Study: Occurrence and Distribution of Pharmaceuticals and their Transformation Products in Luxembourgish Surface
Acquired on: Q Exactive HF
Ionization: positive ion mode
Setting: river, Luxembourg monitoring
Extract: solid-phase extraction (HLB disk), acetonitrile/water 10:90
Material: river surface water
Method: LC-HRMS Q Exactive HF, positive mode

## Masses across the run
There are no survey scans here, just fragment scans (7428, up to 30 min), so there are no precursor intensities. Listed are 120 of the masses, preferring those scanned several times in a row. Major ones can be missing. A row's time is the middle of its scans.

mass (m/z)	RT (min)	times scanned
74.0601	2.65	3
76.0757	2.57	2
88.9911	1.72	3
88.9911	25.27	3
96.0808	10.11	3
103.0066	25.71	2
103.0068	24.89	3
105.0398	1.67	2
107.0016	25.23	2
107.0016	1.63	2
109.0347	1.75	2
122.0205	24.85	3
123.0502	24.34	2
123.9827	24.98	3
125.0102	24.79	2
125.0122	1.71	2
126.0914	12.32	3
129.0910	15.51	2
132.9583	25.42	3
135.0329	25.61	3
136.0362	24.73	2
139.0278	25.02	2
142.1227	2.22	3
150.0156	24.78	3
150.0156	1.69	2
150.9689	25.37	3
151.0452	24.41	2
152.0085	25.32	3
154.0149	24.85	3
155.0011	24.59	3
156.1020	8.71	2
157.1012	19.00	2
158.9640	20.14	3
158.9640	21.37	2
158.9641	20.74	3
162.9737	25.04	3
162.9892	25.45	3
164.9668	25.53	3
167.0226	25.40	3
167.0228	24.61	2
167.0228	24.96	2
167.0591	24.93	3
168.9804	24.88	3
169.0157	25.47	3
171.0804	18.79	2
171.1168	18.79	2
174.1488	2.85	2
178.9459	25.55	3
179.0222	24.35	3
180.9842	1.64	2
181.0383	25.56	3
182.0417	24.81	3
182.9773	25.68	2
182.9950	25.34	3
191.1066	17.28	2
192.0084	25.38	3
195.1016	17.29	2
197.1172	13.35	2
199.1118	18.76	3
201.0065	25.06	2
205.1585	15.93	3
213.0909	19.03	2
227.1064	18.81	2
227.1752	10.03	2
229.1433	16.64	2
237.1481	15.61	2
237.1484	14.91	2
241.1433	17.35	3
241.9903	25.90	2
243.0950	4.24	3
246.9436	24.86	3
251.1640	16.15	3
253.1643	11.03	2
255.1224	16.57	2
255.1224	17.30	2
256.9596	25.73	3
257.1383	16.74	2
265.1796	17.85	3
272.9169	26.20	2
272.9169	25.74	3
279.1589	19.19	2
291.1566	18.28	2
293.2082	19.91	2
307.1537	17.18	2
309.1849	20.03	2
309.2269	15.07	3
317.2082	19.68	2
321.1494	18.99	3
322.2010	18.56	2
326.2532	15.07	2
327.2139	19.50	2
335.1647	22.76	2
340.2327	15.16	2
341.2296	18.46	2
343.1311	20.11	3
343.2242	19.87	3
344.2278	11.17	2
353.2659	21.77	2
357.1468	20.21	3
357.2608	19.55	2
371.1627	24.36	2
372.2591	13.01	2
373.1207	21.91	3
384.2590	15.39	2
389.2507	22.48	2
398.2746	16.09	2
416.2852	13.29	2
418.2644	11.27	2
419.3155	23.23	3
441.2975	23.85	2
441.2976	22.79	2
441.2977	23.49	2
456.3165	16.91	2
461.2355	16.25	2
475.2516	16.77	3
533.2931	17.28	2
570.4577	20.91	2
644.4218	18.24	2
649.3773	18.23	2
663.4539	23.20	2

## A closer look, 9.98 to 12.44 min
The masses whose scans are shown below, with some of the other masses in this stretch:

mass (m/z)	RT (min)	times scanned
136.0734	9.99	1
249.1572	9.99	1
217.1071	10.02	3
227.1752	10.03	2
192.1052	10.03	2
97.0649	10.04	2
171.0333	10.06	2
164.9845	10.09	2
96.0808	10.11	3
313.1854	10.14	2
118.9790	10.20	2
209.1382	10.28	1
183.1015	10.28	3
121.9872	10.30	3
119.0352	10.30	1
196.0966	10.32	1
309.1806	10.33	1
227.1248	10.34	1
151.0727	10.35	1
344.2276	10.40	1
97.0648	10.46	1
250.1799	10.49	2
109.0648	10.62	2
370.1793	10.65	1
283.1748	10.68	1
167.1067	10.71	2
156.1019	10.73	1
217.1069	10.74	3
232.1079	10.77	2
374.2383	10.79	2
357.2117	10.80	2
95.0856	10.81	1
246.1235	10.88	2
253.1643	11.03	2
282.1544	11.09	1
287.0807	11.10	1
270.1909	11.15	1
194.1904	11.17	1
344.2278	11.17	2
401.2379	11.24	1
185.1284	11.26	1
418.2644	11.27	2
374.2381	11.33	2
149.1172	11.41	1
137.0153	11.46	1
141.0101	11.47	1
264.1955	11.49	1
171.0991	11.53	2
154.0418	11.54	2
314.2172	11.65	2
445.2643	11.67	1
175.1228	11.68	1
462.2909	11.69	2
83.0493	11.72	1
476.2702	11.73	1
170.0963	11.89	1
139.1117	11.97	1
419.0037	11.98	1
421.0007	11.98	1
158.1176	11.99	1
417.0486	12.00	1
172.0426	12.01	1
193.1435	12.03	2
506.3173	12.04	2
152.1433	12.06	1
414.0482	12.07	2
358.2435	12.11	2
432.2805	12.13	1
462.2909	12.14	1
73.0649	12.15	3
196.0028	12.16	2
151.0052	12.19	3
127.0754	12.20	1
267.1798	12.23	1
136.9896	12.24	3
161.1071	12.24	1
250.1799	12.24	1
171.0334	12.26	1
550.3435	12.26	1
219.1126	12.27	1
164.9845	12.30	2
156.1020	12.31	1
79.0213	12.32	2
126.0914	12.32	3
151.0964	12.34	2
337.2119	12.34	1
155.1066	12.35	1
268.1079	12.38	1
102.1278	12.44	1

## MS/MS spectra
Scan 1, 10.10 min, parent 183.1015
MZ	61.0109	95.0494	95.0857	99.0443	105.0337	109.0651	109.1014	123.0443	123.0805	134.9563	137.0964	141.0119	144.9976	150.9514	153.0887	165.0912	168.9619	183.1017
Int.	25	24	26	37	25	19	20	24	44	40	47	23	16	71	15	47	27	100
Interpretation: Likely formula C10H14O3 ([M+H]+, ion C10H15O3+). (p = 0.78).
Peak assignments: 95.0494: C6H7O+ (C4H8O2 lost) | 95.0857: C7H11+ (C3H4O3 lost) | 99.0443: C5H7O2+ (C5H8O lost) | 105.0337: C7H5O+ | 109.0651: C7H9O+ (C3H6O2 lost) | 109.1014: C8H13+ (C2H2O3 lost) | 123.0443: C7H7O2+ (C3H8O lost) | 123.0805: C8H11O+ (C2H4O2 lost) | 137.0964: C9H13O+ (CH2O2 lost) | 165.0912: C10H13O2+ (H2O lost) | 183.1017: C10H15O3+ (precursor)

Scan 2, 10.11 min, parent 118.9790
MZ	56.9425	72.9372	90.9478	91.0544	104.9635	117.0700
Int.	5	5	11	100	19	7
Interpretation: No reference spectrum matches. No confident formula. Neutral losses: C2H4 to 90.9478.

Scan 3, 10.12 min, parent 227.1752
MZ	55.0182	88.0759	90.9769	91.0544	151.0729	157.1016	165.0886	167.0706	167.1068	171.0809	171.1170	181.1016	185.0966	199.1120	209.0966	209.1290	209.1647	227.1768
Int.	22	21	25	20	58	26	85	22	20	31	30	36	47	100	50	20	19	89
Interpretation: Tentative composition C12H23N2O2+. A better scan would help confirm this.

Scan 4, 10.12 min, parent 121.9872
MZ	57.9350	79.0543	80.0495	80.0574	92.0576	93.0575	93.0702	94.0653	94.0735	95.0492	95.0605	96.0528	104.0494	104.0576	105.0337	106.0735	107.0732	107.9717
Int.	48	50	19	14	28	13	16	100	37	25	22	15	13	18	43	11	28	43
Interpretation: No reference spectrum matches. No confident formula.

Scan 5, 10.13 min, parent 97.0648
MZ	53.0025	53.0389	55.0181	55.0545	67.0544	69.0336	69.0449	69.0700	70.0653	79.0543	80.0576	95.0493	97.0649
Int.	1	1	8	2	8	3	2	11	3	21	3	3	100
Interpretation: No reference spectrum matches. No confident formula. Neutral losses: H2O to 79.0543, CO to 69.0700, CH2O to 67.0544, C3H6 to 55.0181. Low-mass fragments fit 95.0493 C6H7O+, 79.0543 C6H7+, 69.0700 C5H9+, 69.0449 C3H5N2+, 69.0336 C4H5O+, 67.0544 C5H7+, 55.0545 C4H7+, 55.0181 C3H3O+.

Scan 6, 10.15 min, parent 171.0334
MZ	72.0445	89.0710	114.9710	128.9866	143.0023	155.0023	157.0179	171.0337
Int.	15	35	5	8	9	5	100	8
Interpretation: Probably not a sample metabolite as such: calcium adduct ion, CaC7H10NNa+. (p = 0.72)

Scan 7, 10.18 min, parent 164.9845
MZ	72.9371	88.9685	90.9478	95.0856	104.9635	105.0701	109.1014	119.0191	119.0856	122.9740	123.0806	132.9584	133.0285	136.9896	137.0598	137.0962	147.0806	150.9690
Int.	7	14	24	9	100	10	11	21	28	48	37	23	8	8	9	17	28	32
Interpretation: Probably not a sample metabolite as such: iron adduct ion, FeC3H9O4+. (p = 0.97)

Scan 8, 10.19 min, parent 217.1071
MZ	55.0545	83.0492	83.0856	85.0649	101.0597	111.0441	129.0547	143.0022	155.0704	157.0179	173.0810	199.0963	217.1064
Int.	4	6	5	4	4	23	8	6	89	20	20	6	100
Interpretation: Likely formula C10H16O5 ([M+H]+, ion C10H17O5+). (p = 0.81).
Structure candidates, most likely first: Lactone G (AA-DEG), O=C1CCCCC(=O)OCCOCCO1 as [M+H]+ 0.21 | bis(2-hydroxyethyl) hexanedioate, O=C(CCCCC(=O)OCCO)OCCO as [M+H-H2O]+ 0.06 | none of these 0.73
Peak assignments: 55.0545: C4H7+ (C6H10O5 lost) | 83.0492: C5H7O+ (C5H10O4 lost) | 83.0856: C6H11+ (C4H6O5 lost) | 85.0649: C5H9O+ (C5H8O4 lost) | 101.0597: C5H9O2+ (C5H8O3 lost) | 111.0441: C6H7O2+ (C4H10O3 lost) | 129.0547: C6H9O3+ (C4H8O2 lost) | 155.0704: C8H11O3+ (C2H6O2 lost) | 173.0810: C8H13O4+ (C2H4O lost) | 199.0963: C10H15O4+ (H2O lost) | 217.1064: C10H17O5+ (precursor)

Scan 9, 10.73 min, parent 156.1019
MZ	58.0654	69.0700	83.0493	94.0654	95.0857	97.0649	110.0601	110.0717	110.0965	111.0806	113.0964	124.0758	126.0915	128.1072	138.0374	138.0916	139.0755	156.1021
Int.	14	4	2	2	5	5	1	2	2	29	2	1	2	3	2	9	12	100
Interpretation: The ion is C8H14NO2+. (p = 1.00).
Peak assignments: 58.0654: C3H8N+ (C5H6O2 lost) | 69.0700: C5H9+ (C3H5NO2 lost) | 83.0493: C5H7O+ (C3H7NO lost) | 94.0654: C6H8N+ (C2H6O2 lost) | 95.0857: C7H11+ (CH3NO2 lost) | 97.0649: C6H9O+ (C2H5NO lost) | 110.0601: C6H8NO+ (C2H6O lost) | 110.0965: C7H12N+ (CH2O2 lost) | 111.0806: C7H11O+ (CH3NO lost) | 113.0964: C7H13O+ (HNCO lost) | 124.0758: C7H10NO+ (CH4O lost) | 126.0915: C7H12NO+ (CH2O lost) | 128.1072: C7H14NO+ (CO lost) | 138.0916: C8H12NO+ (H2O lost) | 139.0755: C8H11O2+ (NH3 lost) | 156.1021: C8H14NO2+ (precursor)

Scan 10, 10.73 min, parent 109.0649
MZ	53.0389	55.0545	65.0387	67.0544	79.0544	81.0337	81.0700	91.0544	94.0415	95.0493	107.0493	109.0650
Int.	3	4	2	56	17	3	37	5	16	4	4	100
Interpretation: The ion is C7H9O+. (p = 1.00).
Peak assignments: 53.0389: C4H5+ (C3H4O lost) | 55.0545: C4H7+ (C3H2O lost) | 65.0387: C5H5+ (C2H4O lost) | 67.0544: C5H7+ (C2H2O lost) | 79.0544: C6H7+ (CH2O lost) | 81.0337: C5H5O+ (C2H4 lost) | 81.0700: C6H9+ (CO lost) | 91.0544: C7H7+ (H2O lost) | 94.0415: C6H6O+• | 95.0493: C6H7O+ (CH2 lost) | 109.0650: C7H9O+ (precursor)

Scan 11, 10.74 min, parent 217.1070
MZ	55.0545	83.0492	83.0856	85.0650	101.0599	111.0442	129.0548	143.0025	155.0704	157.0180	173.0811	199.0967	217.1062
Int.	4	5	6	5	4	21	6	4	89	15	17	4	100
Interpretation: The ion is C10H17O5+. (p = 0.95).
Peak assignments: 55.0545: C4H7+ (C6H10O5 lost) | 83.0492: C5H7O+ (C5H10O4 lost) | 83.0856: C6H11+ (C4H6O5 lost) | 85.0650: C5H9O+ (C5H8O4 lost) | 101.0599: C5H9O2+ (C5H8O3 lost) | 111.0442: C6H7O2+ (C4H10O3 lost) | 129.0548: C6H9O3+ (C4H8O2 lost) | 155.0704: C8H11O3+ (C2H6O2 lost) | 173.0811: C8H13O4+ (C2H4O lost) | 199.0967: C10H15O4+ (H2O lost) | 217.1062: C10H17O5+ (precursor)

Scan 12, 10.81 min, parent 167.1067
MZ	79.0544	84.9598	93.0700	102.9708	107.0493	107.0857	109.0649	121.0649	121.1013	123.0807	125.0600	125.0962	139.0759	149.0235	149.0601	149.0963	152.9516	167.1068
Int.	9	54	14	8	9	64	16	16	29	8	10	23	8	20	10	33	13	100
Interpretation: The ion is C10H15O2+. (p = 1.00).
Peak assignments: 79.0544: C6H7+ (C4H8O2 lost) | 93.0700: C7H9+ (C3H6O2 lost) | 107.0493: C7H7O+ (C3H8O lost) | 107.0857: C8H11+ (C2H4O2 lost) | 109.0649: C7H9O+ (C3H6O lost) | 121.0649: C8H9O+ (C2H6O lost) | 121.1013: C9H13+ (CH2O2 lost) | 123.0807: C8H11O+ (C2H4O lost) | 125.0600: C7H9O2+ (C3H6 lost) | 125.0962: C8H13O+ (C2H2O lost) | 139.0759: C8H11O2+ (C2H4 lost) | 149.0963: C10H13O+ (H2O lost) | 167.1068: C10H15O2+ (precursor)

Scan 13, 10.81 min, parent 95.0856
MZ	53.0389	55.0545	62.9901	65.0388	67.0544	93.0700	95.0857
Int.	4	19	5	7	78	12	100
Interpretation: The ion is C7H11+. (p = 1.00).
Peak assignments: 53.0389: C4H5+ (C3H6 lost) | 55.0545: C4H7+ (C3H4 lost) | 65.0388: C5H5+ (C2H6 lost) | 67.0544: C5H7+ (C2H4 lost) | 95.0857: C7H11+ (precursor)

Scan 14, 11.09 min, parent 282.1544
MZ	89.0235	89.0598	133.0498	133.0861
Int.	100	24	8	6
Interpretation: [M+NH4]+ of C11H20O7; best candidate, uncertain: 1,3,6,9,12,15-hexaoxacycloheptadecan-2-one, O=C1OCCOCCOCCOCCOCCO1. (p = 0.50).
Structure candidates for C11H20O7 [M+NH4]+, most likely first: 1,3,6,9,12,15-hexaoxacycloheptadecan-2-one, O=C1OCCOCCOCCOCCOCCO1 0.50 | none of these 0.50
Peak assignments: 89.0235: C3H5O3+ (C8H19NO4 lost) | 89.0598: C4H9O2+ (C7H15NO5 lost) | 133.0498: C5H9O4+ (C6H15NO3 lost) | 133.0861: C6H13O3+ (C5H11NO4 lost)

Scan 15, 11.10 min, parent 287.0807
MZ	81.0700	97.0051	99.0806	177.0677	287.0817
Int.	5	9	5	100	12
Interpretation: [M+H]+ of C9H20O6P2, probably CCC1(COP(C)(=O)OC)COP(C)(=O)OC1. (p = 0.78).
Structure candidates for C9H20O6P2 [M+H]+, most likely first: CCC1(COP(C)(=O)OC)COP(C)(=O)OC1 0.78 | none of these 0.22
Peak assignments: 81.0700: C6H9+ | 97.0051: CH6O3P+ (C8H15O3P lost) | 99.0806: C6H11O+ (C3H10O5P2 lost) | 177.0677: C7H14O3P+ from *CC1(CC)COP(C)(=O)OC1 | 287.0817: C9H21O6P2+ (precursor)

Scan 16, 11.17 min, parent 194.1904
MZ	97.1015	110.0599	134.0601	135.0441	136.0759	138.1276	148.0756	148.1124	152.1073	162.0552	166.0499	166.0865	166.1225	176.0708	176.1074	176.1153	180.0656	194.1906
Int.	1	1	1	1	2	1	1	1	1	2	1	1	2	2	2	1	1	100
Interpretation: Tentative composition C13H24N+.

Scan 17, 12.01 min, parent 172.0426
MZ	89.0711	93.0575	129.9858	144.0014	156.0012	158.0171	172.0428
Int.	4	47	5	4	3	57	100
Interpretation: Likely formula C7H9NO2S ([M+H]+, ion C7H10NO2S+).

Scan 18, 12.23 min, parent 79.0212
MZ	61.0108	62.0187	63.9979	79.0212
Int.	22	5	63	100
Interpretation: [M+H]+ of C2H6OS: Dimethyl sulfoxide, C[S+](C)[O-]. (p = 0.90).
Structure candidates for C2H6OS [M+H]+, most likely first: Dimethyl sulfoxide, C[S+](C)[O-] 0.90 | none of these 0.10
Peak assignments: 61.0108: C2H5S+ (H2O lost) | 79.0212: C2H7OS+ (precursor)

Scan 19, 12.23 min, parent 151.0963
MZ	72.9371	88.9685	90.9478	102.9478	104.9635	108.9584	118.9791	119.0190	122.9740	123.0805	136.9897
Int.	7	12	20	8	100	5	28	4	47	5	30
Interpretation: Likely formula C6H14O4 ([M+H]+, ion C6H15O4+). Much of the strong signal is not assigned to this ion.

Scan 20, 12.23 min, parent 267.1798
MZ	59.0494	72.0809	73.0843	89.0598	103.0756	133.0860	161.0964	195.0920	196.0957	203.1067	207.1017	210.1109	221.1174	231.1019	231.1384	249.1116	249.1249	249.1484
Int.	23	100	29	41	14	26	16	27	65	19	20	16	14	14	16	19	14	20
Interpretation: The ion is C12H27O6+. A better scan would help confirm this.

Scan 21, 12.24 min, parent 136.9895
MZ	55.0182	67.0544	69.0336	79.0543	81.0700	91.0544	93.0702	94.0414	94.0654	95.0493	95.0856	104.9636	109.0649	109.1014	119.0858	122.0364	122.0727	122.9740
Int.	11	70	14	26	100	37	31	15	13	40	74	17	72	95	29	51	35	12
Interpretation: Probably not a sample metabolite as such: iron adduct ion, FeC2H9O3+. A better scan would help confirm this. (p = 0.95)

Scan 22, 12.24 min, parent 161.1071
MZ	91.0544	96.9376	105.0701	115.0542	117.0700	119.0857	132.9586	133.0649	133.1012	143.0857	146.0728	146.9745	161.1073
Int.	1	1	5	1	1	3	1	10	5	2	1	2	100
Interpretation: The ion is C10H13N2+.

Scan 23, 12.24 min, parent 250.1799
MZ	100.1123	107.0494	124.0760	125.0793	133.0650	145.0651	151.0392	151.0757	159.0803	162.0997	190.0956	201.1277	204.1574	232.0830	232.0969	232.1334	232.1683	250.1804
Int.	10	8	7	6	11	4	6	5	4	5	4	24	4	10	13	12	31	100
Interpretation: The ion is C15H24NO2+.

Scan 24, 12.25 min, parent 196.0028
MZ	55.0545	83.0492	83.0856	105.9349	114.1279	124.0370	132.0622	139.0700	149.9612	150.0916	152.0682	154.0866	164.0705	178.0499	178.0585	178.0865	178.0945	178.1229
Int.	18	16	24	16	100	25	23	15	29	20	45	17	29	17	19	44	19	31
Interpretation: Probably not a sample metabolite as such: iron adduct ion, FeC4H12O5+. A better scan would help confirm this. (p = 0.95)

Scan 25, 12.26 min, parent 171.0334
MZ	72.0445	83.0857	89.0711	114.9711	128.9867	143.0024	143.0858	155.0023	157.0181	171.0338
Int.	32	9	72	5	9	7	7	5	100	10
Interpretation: Probably not a sample metabolite as such: calcium adduct ion, CaC7H10NNa+. (p = 0.72)

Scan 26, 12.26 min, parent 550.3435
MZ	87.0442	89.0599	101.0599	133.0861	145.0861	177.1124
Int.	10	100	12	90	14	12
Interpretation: [M+NH4]+ of C23H48O13; a weak lead is OCCOCCOCCOCC(COCCOCCO)(COCCOCCO)COCCOCCO or something close to it. (p = 0.52).
Peak assignments: 87.0442: C4H7O2+ | 89.0599: C4H9O2+ | 101.0599: C5H9O2+ | 133.0861: C6H13O3+ | 145.0861: C7H13O3+ | 177.1124: C8H17O4+

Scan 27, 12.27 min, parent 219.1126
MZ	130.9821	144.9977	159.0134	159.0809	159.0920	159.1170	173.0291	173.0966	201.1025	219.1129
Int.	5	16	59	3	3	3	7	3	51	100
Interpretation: Likely formula C12H14N2O2 ([M+H]+, ion C12H15N2O2+).

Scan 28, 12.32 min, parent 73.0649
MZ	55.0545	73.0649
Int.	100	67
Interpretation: Likely formula C4H8O ([M+H]+, ion C4H9O+). (p = 0.95).
Structure candidates for C4H8O [M+H]+, most likely first: Butanone, CCC(C)=O 0.47 | 2-methylpropanal, CC(C)C=O 0.11 | none of these 0.42
Peak assignments: 55.0545: C4H7+ (H2O lost) | 73.0649: C4H9O+ (precursor)

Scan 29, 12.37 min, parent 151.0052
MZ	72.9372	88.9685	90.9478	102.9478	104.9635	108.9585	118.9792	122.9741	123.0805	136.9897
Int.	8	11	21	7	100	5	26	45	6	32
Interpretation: Reads as inorganic or metal-containing ion. (p = 0.80)

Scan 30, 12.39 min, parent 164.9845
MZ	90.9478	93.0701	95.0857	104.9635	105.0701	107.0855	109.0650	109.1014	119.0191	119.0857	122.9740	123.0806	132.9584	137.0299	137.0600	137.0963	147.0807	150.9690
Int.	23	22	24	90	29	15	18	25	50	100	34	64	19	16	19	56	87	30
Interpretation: Probably not a sample metabolite as such: iron adduct ion, FeC3H9O4+. A better scan would help confirm this. (p = 0.95)

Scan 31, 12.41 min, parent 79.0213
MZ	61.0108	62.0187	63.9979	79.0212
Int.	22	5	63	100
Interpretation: [M+H]+ of C2H6OS: Dimethyl sulfoxide, C[S+](C)[O-]. (p = 0.90).
Structure candidates for C2H6OS [M+H]+, most likely first: Dimethyl sulfoxide, C[S+](C)[O-] 0.90 | none of these 0.10
Peak assignments: 61.0108: C2H5S+ (H2O lost) | 79.0212: C2H7OS+ (precursor)

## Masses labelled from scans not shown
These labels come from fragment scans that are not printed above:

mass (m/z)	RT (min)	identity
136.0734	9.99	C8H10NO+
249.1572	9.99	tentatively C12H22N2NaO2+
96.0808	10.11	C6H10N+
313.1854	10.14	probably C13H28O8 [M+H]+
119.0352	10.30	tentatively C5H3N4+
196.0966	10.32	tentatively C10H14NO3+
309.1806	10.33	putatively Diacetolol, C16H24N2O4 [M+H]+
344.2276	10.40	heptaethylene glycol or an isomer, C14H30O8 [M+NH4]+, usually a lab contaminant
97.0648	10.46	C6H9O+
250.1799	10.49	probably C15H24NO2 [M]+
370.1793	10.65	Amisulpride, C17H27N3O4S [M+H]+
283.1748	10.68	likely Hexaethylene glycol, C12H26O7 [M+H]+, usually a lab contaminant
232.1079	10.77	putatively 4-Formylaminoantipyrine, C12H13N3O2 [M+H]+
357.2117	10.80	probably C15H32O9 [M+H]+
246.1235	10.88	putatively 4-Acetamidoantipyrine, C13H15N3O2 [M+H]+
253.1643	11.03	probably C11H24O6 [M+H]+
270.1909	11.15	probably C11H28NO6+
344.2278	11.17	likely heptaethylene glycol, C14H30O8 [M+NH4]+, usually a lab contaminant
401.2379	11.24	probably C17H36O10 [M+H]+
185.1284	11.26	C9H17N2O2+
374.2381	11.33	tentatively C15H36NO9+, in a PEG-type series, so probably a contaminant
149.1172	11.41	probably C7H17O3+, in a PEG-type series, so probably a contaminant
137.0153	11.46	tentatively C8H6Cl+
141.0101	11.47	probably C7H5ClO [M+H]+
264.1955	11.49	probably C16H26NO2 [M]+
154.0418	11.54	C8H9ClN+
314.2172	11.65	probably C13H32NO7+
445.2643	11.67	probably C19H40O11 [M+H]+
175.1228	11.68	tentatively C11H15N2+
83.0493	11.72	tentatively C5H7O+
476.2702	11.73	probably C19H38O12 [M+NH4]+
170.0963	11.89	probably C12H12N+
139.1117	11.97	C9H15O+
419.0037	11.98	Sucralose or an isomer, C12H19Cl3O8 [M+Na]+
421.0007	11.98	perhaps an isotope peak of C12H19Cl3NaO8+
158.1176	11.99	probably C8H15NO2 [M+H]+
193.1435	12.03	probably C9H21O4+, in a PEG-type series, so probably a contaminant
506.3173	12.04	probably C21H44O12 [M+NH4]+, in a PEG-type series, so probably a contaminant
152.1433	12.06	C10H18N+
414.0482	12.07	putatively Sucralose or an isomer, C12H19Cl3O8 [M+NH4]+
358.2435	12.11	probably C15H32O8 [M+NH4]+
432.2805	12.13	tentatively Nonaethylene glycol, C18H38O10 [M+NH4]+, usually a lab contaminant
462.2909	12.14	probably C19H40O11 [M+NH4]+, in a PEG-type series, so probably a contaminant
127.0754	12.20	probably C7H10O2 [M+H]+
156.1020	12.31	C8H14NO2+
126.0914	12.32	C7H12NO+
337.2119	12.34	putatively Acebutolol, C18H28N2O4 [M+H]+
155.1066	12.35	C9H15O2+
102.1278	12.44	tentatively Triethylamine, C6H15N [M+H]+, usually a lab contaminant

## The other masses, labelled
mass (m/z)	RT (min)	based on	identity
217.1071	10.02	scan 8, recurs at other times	probably C10H16O5 [M+H]+ (perhaps background, or a peak's tail)
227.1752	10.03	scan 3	tentatively C12H23N2O2+
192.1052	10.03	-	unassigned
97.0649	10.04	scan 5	unassigned
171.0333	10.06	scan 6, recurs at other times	probably a calcium adduct ion (perhaps background, or a peak's tail)
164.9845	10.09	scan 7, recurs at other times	probably an iron adduct ion (perhaps background, or a peak's tail)
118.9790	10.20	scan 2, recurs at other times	unassigned (perhaps background, or a peak's tail)
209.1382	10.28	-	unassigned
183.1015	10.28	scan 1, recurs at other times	probably C10H14O3 [M+H]+ (perhaps background, or a peak's tail)
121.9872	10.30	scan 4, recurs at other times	unassigned (perhaps background, or a peak's tail)
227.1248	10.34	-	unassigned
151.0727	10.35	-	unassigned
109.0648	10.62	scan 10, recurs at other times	C7H9O+ (perhaps background, or a peak's tail)
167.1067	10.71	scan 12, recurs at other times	C10H15O2+ (perhaps background, or a peak's tail)
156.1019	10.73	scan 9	C8H14NO2+
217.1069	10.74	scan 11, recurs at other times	C10H17O5+ (perhaps background, or a peak's tail)
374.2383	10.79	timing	probably [M+NH4]+ of the molecule that gives 357.2117 (C15H32O9)
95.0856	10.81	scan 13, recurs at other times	C7H11+ (perhaps background, or a peak's tail)
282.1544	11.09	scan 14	tentatively 1,3,6,9,12,15-hexaoxacycloheptadecan-2-one, C11H20O7 [M+NH4]+, usually a lab contaminant
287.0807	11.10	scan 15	likely CCC1(COP(C)(=O)OC)COP(C)(=O)OC1, C9H20O6P2 [M+H]+, usually a lab contaminant
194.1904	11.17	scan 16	tentatively C13H24N+
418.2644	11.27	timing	probably [M+NH4]+ of the molecule that gives 401.2379 (C17H36O10)
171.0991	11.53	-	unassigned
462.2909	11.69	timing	probably [M+NH4]+ of the molecule that gives 445.2643 (C19H40O11)
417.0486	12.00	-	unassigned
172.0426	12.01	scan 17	probably C7H9NO2S [M+H]+
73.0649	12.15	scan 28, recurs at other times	probably C4H8O [M+H]+ (perhaps background, or a peak's tail)
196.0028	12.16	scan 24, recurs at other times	probably an iron adduct ion (perhaps background, or a peak's tail)
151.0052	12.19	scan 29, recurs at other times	probably an inorganic or metal-containing ion (perhaps background, or a peak's tail)
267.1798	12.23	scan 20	probably C12H27O6+
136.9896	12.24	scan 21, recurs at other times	probably an iron adduct ion (perhaps background, or a peak's tail)
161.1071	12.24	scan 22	probably C10H13N2+
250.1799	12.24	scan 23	probably C15H24NO2+
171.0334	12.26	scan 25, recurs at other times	probably a calcium adduct ion (perhaps background, or a peak's tail)
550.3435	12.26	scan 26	tentatively OCCOCCOCCOCC(COCCOCCO)(COCCOCCO)COCCOCCO or an isomer, C23H48O13 [M+NH4]+, usually a lab contaminant
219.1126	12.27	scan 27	probably C12H14N2O2 [M+H]+
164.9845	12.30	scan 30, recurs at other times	probably an iron adduct ion (perhaps background, or a peak's tail)
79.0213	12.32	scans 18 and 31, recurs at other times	Dimethyl sulfoxide, C2H6OS [M+H]+, usually a lab contaminant (perhaps background, or a peak's tail)
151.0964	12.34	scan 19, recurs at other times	probably C6H14O4 [M+H]+ (the spectrum may be mixed) (perhaps background, or a peak's tail)
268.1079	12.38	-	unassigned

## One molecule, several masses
- At 10.80 min, 2 masses probably come from one molecule, C15H32O9: 357.2117 [M+H]+ and 374.2383 [M+NH4]+.
- At 11.24 min, 2 masses probably come from one molecule, C17H36O10: 401.2379 [M+H]+ and 418.2644 [M+NH4]+.
- At 11.67 min, 2 masses probably come from one molecule, C19H40O11: 445.2643 [M+H]+ and 462.2909 [M+NH4]+.